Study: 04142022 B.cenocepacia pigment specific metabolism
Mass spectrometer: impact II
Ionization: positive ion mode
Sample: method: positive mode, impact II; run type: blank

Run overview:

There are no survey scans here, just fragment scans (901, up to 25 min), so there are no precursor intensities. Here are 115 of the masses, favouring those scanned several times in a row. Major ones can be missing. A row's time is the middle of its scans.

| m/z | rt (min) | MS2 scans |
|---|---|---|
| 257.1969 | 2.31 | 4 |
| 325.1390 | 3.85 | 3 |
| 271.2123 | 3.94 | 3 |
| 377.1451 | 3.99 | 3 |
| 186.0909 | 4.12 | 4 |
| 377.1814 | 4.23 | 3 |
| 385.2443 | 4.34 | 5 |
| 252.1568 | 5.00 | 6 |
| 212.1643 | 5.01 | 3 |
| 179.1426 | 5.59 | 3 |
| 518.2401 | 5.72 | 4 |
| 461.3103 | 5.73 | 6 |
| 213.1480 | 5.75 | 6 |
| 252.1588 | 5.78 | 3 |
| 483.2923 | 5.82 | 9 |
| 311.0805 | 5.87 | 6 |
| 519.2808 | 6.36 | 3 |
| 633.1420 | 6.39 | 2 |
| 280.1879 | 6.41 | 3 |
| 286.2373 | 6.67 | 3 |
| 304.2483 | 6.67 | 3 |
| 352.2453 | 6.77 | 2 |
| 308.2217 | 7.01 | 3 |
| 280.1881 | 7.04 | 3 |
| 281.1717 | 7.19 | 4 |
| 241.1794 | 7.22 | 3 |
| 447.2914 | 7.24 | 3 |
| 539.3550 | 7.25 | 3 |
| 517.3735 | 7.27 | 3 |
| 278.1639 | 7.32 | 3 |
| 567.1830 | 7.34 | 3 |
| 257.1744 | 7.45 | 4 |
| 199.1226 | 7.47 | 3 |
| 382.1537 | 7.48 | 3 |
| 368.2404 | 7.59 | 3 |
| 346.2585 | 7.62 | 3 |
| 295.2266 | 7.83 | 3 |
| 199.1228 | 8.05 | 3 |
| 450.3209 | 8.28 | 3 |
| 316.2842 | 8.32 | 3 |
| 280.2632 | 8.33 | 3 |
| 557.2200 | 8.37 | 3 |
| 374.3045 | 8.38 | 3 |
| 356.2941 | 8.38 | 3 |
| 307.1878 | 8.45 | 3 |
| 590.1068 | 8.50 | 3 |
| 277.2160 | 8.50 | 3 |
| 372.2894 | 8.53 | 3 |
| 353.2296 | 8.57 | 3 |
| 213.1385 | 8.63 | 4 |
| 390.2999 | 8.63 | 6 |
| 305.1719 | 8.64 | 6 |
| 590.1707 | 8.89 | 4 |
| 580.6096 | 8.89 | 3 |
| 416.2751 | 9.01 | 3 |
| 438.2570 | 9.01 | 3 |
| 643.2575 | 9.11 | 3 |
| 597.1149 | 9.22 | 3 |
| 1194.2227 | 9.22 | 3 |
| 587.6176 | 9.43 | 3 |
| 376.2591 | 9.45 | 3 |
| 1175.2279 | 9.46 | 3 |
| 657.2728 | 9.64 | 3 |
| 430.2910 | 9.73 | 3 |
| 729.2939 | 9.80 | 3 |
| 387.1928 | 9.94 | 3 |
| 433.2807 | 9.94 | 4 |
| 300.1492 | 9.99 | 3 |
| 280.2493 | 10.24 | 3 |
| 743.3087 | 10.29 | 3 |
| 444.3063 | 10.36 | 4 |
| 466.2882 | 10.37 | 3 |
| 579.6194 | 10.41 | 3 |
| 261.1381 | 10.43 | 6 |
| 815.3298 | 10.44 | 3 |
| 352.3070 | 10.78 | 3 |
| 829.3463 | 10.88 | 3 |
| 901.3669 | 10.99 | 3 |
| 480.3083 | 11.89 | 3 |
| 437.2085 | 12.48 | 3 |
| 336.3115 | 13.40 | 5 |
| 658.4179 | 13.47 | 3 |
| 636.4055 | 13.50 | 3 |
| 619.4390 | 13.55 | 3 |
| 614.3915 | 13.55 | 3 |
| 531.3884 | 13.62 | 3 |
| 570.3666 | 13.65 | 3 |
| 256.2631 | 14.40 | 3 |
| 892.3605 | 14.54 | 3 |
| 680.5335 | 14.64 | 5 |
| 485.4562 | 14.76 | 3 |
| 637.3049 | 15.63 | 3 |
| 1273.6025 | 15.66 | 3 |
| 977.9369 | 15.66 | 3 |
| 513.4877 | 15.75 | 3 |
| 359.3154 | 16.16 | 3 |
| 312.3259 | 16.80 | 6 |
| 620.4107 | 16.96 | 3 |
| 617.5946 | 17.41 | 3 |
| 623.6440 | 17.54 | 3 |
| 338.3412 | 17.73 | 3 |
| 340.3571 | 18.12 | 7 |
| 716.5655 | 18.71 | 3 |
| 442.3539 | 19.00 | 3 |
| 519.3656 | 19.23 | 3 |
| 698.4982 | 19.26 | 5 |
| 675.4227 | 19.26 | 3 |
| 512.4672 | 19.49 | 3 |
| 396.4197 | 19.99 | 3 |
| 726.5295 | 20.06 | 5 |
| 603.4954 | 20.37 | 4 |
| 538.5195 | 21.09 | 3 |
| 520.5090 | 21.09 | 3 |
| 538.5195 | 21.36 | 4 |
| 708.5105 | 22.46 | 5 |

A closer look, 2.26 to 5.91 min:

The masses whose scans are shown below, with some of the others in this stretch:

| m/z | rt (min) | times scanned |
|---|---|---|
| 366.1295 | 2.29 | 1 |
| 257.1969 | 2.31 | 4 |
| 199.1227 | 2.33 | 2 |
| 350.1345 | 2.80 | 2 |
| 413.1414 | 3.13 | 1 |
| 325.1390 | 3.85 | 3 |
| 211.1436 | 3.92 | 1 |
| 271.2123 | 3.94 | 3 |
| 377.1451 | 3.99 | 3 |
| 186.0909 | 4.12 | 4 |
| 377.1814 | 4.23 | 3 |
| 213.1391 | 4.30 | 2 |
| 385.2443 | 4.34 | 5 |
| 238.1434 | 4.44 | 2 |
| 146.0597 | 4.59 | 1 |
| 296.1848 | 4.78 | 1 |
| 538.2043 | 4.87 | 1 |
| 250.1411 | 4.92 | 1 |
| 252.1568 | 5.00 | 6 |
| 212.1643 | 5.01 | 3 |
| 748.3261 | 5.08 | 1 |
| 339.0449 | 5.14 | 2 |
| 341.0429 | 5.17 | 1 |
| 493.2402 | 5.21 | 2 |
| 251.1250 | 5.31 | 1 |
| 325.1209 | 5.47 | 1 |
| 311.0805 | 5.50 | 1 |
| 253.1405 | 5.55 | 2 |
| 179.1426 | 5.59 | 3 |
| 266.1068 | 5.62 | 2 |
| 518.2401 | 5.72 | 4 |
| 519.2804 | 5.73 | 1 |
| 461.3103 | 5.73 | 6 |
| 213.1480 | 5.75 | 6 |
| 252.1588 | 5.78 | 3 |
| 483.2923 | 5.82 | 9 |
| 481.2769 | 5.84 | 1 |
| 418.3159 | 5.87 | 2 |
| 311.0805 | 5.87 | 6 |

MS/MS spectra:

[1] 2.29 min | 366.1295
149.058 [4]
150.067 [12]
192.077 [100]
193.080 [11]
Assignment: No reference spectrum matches. Tentative formulas, best first: C17H24N3O2S2+, score 0.14.

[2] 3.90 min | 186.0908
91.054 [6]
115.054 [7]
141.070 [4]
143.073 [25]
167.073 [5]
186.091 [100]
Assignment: C12H12NO+; most likely C12H11NO as [M+H]+. No structure assigned. Estimated probability 0.71.
Peak formulas, by exact mass:
91.054 = C7H7+
115.054 = C9H7+
141.070 = C11H9+
143.073 = C10H9N+•
167.073 = C12H9N+•
186.091 = precursor

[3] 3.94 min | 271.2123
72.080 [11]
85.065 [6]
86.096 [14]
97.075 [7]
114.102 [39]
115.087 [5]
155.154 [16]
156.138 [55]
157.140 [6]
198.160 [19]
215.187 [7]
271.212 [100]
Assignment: C13H27N4O2+; most likely C13H26N4O2 as [M+H]+. No structure assigned. Estimated probability 0.84.
Peak formulas, by exact mass:
72.080 = C4H10N+
85.065 = C5H9O+
86.096 = C5H12N+
97.075 = C5H9N2+
114.102 = C5H12N3+
115.087 = C5H11N2O+
155.154 = C9H19N2+
156.138 = C9H18NO+
198.160 = C10H20N3O+
215.187 = C10H23N4O+
271.212 = precursor

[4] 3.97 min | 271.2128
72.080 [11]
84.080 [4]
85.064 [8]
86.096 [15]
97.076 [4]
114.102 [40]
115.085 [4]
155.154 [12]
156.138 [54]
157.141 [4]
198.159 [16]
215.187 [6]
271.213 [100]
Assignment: C13H27N4O2+; most likely C13H26N4O2 as [M+H]+. No structure assigned. Estimated probability 0.84.
Peak formulas, by exact mass:
72.080 = C4H10N+
84.080 = C5H10N+
85.064 = C5H9O+
86.096 = C5H12N+
97.076 = C5H9N2+
114.102 = C5H12N3+
115.085 = C5H11N2O+
155.154 = C9H19N2+
156.138 = C9H18NO+
198.159 = C10H20N3O+
215.187 = C10H23N4O+
271.213 = precursor

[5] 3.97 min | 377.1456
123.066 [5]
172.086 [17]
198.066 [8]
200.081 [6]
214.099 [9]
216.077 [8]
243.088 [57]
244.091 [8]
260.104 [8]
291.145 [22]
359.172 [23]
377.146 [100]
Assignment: [M+H]+ of C17H20N4O6, probably Riboflavin, Cc1cc2nc3c(=O)[nH]c(=O)nc-3n(CC(O)C(O)C(O)CO)c2cc1C. Estimated probability 0.87. Class: Pteridines and derivatives.
Possible structures for C17H20N4O6 [M+H]+ (probability):
0.87 Riboflavin, Cc1cc2nc3c(=O)[nH]c(=O)nc-3n(CC(O)C(O)C(O)CO)c2cc1C
0.03 Cc1cc2nc(-c3nnco3)c(=O)n(CC(O)C(O)C(O)CO)c2cc1C
0.10 something else
Peak formulas, by exact mass:
172.086 = C10H10N3+
198.066 = C11H8N3O+
200.081 = C11H10N3O+
214.099 = C14H14O2+•
216.077 = C11H10N3O2+
243.088 = C12H11N4O2+ (piece *n1c2nc(=O)[nH]c(=O)c-2nc2cc(C)c(C)cc21)
291.145 = C14H19N4O3+
377.146 = precursor

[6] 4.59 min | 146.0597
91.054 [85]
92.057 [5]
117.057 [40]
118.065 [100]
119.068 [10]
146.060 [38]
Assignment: Ion formula C9H8NO+; adduct and structure open. Estimated probability 1.00.
Peak formulas, by exact mass:
91.054 = C7H7+
117.057 = C8H7N+•
118.065 = C8H8N+
146.060 = precursor

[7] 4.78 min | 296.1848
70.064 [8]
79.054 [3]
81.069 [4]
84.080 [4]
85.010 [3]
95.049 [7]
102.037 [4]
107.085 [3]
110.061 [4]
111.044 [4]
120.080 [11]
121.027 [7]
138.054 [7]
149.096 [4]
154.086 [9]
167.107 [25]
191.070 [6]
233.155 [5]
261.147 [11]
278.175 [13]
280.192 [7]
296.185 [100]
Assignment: Ion formula C16H26NO4+; adduct and structure open. Estimated probability 0.99.
Peak formulas, by exact mass:
70.064 = C4H8N+
79.054 = C6H7+
81.069 = C6H9+
84.080 = C5H10N+
95.049 = C6H7O+
107.085 = C8H11+
111.044 = C6H7O2+
120.080 = C8H10N+
138.054 = C7H8NO2+
149.096 = C10H13O+
154.086 = C8H12NO2+
167.107 = C10H15O2+
261.147 = C16H21O3+
278.175 = C16H24NO3+
296.185 = precursor

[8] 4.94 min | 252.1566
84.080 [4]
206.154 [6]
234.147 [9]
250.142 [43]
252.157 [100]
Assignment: Best ion formula, uncertain: C12H23NNaO3+.

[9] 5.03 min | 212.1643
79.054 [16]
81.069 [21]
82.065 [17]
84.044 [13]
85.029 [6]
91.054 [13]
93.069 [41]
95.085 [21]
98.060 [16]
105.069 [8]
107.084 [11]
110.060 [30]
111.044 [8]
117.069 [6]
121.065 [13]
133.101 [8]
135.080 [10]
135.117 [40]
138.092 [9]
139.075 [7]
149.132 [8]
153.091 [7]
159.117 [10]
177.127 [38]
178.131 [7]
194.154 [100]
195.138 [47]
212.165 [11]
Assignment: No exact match. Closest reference: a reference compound, NCC1(CC(=O)O)CC2CCC2C1 ([M+H]+ 184.1332), shifted by +28.0313 (+C2H4). That gives C12H21NO2 ([M+H]+). The scaffold is a hypothesis.
Peak formulas, by exact mass:
79.054 = C6H7+
81.069 = C6H9+
91.054 = C7H7+
93.069 = C7H9+
95.085 = C7H11+
105.069 = C8H9+
107.084 = C8H11+
133.101 = C10H13+
135.080 = C9H11O+
135.117 = C10H15+
149.132 = C11H17+
159.117 = C12H15+
177.127 = C12H17O+
194.154 = C12H20NO+
195.138 = C12H19O2+
212.165 = precursor

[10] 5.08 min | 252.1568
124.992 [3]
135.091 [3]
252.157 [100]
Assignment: Best ion formula, uncertain: C12H23NNaO3+. This scan alone may not settle the call.

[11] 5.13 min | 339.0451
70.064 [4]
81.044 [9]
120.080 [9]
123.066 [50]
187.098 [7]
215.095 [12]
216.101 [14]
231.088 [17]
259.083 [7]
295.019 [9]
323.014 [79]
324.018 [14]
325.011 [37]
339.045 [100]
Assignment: [M+H]+ of C13H15BrN4O2, probably Brodimoprim, COc1cc(Cc2cnc(N)nc2N)cc(OC)c1Br. Estimated probability 0.78.
Possible structures for C13H15BrN4O2 [M+H]+ (probability):
0.78 Brodimoprim, COc1cc(Cc2cnc(N)nc2N)cc(OC)c1Br
0.12 COc1cc(Cc2cnc(N)nc2N)cc(Br)c1OC
0.10 something else
Peak formulas, by exact mass:
81.044 = C4H5N2+
120.080 = C8H10N+
123.066 = C5H7N4+ (piece *Cc1cnc(N)nc1N)
187.098 = C10H11N4+
231.088 = C11H11N4O2+
295.019 = C11H12BrN4O+
323.014 = C12H12BrN4O2+
339.045 = precursor

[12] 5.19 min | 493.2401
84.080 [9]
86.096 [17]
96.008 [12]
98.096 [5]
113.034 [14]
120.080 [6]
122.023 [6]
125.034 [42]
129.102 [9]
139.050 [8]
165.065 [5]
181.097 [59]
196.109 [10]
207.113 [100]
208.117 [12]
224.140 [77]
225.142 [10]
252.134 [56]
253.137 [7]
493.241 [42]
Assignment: Best ion formula, uncertain: C22H33N6O7+. Estimated probability 0.54.
Peak formulas, by exact mass:
84.080 = C5H10N+
86.096 = C5H12N+
96.008 = C4H2NO2+
98.096 = C6H12N+
113.034 = C4H5N2O2+
120.080 = C8H10N+
122.023 = C6H4NO2+
125.034 = C5H5N2O2+
129.102 = C6H13N2O+
139.050 = C6H7N2O2+
165.065 = C8H9N2O2+
181.097 = C9H13N2O2+
196.109 = C11H16O3+•
207.113 = C11H15N2O2+
224.140 = C11H18N3O2+
252.134 = C12H18N3O3+
493.241 = precursor

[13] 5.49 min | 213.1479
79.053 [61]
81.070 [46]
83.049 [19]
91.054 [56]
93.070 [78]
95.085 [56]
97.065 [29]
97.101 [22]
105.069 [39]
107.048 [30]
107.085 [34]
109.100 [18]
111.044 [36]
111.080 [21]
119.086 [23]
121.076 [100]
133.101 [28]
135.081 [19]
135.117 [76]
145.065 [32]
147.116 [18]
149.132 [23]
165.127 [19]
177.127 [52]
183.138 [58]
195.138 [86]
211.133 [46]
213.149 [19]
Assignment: C12H21O3+; most likely C12H20O3 as [M+H]+. No structure assigned. Estimated probability 0.93.
Peak formulas, by exact mass:
79.053 = C6H7+
81.070 = C6H9+
83.049 = C5H7O+
91.054 = C7H7+
93.070 = C7H9+
95.085 = C7H11+
97.065 = C6H9O+
97.101 = C7H13+
105.069 = C8H9+
107.048 = C7H7O+
107.085 = C8H11+
109.100 = C8H13+
111.044 = C6H7O2+
111.080 = C7H11O+
119.086 = C9H11+
133.101 = C10H13+
135.081 = C9H11O+
135.117 = C10H15+
147.116 = C11H15+
149.132 = C11H17+
165.127 = C11H17O+
177.127 = C12H17O+
183.138 = C11H19O2+
195.138 = C12H19O2+
213.149 = precursor

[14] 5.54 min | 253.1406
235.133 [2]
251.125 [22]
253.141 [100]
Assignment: Best ion formula, uncertain: C12H22NaO4+.

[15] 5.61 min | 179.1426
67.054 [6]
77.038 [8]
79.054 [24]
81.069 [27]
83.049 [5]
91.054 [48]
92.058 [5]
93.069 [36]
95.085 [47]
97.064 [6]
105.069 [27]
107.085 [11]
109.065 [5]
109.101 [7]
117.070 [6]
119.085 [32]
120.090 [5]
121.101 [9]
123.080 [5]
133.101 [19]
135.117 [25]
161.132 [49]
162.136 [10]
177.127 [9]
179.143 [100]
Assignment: Ion formula C12H19O+; adduct and structure open. Estimated probability 1.00.
Peak formulas, by exact mass:
67.054 = C5H7+
77.038 = C6H5+
79.054 = C6H7+
81.069 = C6H9+
83.049 = C5H7O+
91.054 = C7H7+
93.069 = C7H9+
95.085 = C7H11+
97.064 = C6H9O+
105.069 = C8H9+
107.085 = C8H11+
109.065 = C7H9O+
109.101 = C8H13+
117.070 = C9H9+
119.085 = C9H11+
121.101 = C9H13+
123.080 = C8H11O+
133.101 = C10H13+
135.117 = C10H15+
161.132 = C12H17+
179.143 = precursor

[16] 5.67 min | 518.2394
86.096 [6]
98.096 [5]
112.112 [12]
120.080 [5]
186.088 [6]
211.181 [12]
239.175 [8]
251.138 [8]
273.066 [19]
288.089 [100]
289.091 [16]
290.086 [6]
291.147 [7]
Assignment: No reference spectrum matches. No formula scored well. By mass alone: 112.112 C7H14N+, 98.096 C6H12N+, 86.096 C5H12N+.

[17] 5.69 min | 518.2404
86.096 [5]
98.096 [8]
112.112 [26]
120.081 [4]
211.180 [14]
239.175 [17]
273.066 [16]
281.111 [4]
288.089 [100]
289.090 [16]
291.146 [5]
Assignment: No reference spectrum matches. No formula scored well. By mass alone: 112.112 C7H14N+, 98.096 C6H12N+.

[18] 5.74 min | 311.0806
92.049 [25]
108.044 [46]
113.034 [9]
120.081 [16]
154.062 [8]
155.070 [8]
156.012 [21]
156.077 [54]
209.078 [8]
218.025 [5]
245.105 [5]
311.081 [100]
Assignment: [M+H]+ of C12H14N4O4S, probably Sulfadimethoxine, COc1cc(NS(=O)(=O)c2ccc(N)cc2)nc(OC)n1. Estimated probability 0.76. Class: Benzene and substituted derivatives.
Possible structures for C12H14N4O4S [M+H]+ (probability):
0.76 Sulfadimethoxine, COc1cc(NS(=O)(=O)c2ccc(N)cc2)nc(OC)n1
0.09 sulphamoprine, COc1cc(OC)nc(NS(=O)(=O)c2ccc(N)cc2)n1
0.05 Sulfadoxine, COc1ncnc(NS(=O)(=O)c2ccc(N)cc2)c1OC
0.10 something else
Peak formulas, by exact mass:
92.049 = C6H6N+ (piece *c1ccc(N)cc1)
108.044 = C6H6NO+
113.034 = C4H5N2O2+
120.081 = C8H10N+
154.062 = C6H8N3O2+ (piece *Nc1cc(OC)nc(OC)n1)
155.070 = C8H11O3+
156.012 = C6H6NO2S+ (piece *S(=O)(=O)c1ccc(N)cc1)
156.077 = C6H10N3O2+ (piece *Nc1cc(OC)nc(OC)n1)
209.078 = C9H11N3O3+•
311.081 = precursor

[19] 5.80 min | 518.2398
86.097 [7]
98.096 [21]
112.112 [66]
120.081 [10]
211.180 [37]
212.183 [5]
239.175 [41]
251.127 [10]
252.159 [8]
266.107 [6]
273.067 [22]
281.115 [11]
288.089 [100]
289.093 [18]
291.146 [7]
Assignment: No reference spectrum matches. No formula scored well. By mass alone: 120.081 C8H10N+, 112.112 C7H14N+, 98.096 C6H12N+, 86.097 C5H12N+.

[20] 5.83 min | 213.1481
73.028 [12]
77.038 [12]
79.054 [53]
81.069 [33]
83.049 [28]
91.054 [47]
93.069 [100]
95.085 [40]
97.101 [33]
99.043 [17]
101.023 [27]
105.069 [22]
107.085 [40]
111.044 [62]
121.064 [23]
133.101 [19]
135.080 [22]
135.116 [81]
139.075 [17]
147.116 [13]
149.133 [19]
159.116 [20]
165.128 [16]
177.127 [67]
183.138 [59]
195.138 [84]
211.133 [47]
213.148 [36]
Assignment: Ion formula C12H21O3+; adduct and structure open. This scan alone may not settle the call. Estimated probability 0.97.
Peak formulas, by exact mass:
73.028 = C3H5O2+
77.038 = C6H5+
79.054 = C6H7+
81.069 = C6H9+
83.049 = C5H7O+
91.054 = C7H7+
93.069 = C7H9+
95.085 = C7H11+
97.101 = C7H13+
99.043 = C5H7O2+
101.023 = C4H5O3+
105.069 = C8H9+
107.085 = C8H11+
111.044 = C6H7O2+
133.101 = C10H13+
135.080 = C9H11O+
135.116 = C10H15+
139.075 = C8H11O2+
147.116 = C11H15+
149.133 = C11H17+
159.116 = C12H15+
177.127 = C12H17O+
183.138 = C11H19O2+
195.138 = C12H19O2+
213.148 = precursor

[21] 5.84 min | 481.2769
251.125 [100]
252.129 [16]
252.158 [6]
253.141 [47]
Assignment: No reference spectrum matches. No formula scored well.

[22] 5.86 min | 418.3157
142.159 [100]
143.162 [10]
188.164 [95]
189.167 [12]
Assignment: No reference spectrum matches. Tentative formulas, best first: C22H44NO6+, score 0.64. If C22H44NO6+: assigned ions: 188.164 C10H22NO2+, 142.159 C9H20N+.

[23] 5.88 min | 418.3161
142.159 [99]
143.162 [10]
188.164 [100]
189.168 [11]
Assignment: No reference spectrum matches. Tentative formulas, best first: C22H44NO6+, score 0.68. If C22H44NO6+: assigned ions: 188.164 C10H22NO2+, 142.159 C9H20N+.

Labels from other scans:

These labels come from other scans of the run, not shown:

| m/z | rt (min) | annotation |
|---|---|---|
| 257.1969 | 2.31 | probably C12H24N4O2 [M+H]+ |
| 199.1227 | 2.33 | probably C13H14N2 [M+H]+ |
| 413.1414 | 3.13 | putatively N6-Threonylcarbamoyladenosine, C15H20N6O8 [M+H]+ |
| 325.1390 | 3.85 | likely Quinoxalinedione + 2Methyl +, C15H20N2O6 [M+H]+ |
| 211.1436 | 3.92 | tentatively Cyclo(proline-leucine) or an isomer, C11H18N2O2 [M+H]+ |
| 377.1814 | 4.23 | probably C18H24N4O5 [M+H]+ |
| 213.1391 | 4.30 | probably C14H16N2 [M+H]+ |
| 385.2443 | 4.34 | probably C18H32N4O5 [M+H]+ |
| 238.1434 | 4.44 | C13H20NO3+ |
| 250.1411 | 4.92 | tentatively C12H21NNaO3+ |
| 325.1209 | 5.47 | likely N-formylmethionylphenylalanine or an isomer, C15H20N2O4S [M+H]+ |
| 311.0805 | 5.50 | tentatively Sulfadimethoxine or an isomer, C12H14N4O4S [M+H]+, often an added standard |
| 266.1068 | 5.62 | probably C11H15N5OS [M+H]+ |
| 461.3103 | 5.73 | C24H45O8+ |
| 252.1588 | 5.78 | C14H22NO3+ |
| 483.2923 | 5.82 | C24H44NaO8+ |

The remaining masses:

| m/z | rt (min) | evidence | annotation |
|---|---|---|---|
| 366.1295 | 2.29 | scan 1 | not assigned |
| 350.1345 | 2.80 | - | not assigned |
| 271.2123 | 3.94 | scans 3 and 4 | probably C13H26N4O2 [M+H]+ |
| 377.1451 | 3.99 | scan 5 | likely Riboflavin, C17H20N4O6 [M+H]+ |
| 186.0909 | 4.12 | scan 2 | probably C12H11NO [M+H]+ |
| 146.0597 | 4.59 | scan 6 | C9H8NO+ |
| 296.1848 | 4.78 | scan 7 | C16H26NO4+ |
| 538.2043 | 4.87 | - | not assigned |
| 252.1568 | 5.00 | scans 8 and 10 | tentatively C12H23NNaO3+ |
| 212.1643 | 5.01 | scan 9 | probably C12H21NO2 [M+H]+ |
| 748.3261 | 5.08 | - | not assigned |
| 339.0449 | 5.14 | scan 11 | likely Brodimoprim, C13H15BrN4O2 [M+H]+ |
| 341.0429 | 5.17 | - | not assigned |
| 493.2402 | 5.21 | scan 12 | tentatively C22H33N6O7+ |
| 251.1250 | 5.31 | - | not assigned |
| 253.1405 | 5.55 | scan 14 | tentatively C12H22NaO4+ |
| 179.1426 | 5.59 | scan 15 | C12H19O+ |
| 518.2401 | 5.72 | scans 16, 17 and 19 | not assigned |
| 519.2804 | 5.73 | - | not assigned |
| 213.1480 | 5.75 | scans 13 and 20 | probably C12H20O3 [M+H]+ |
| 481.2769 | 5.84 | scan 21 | not assigned |
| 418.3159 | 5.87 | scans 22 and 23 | not assigned |
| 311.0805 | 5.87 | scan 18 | likely Sulfadimethoxine, C12H14N4O4S [M+H]+, often an added standard |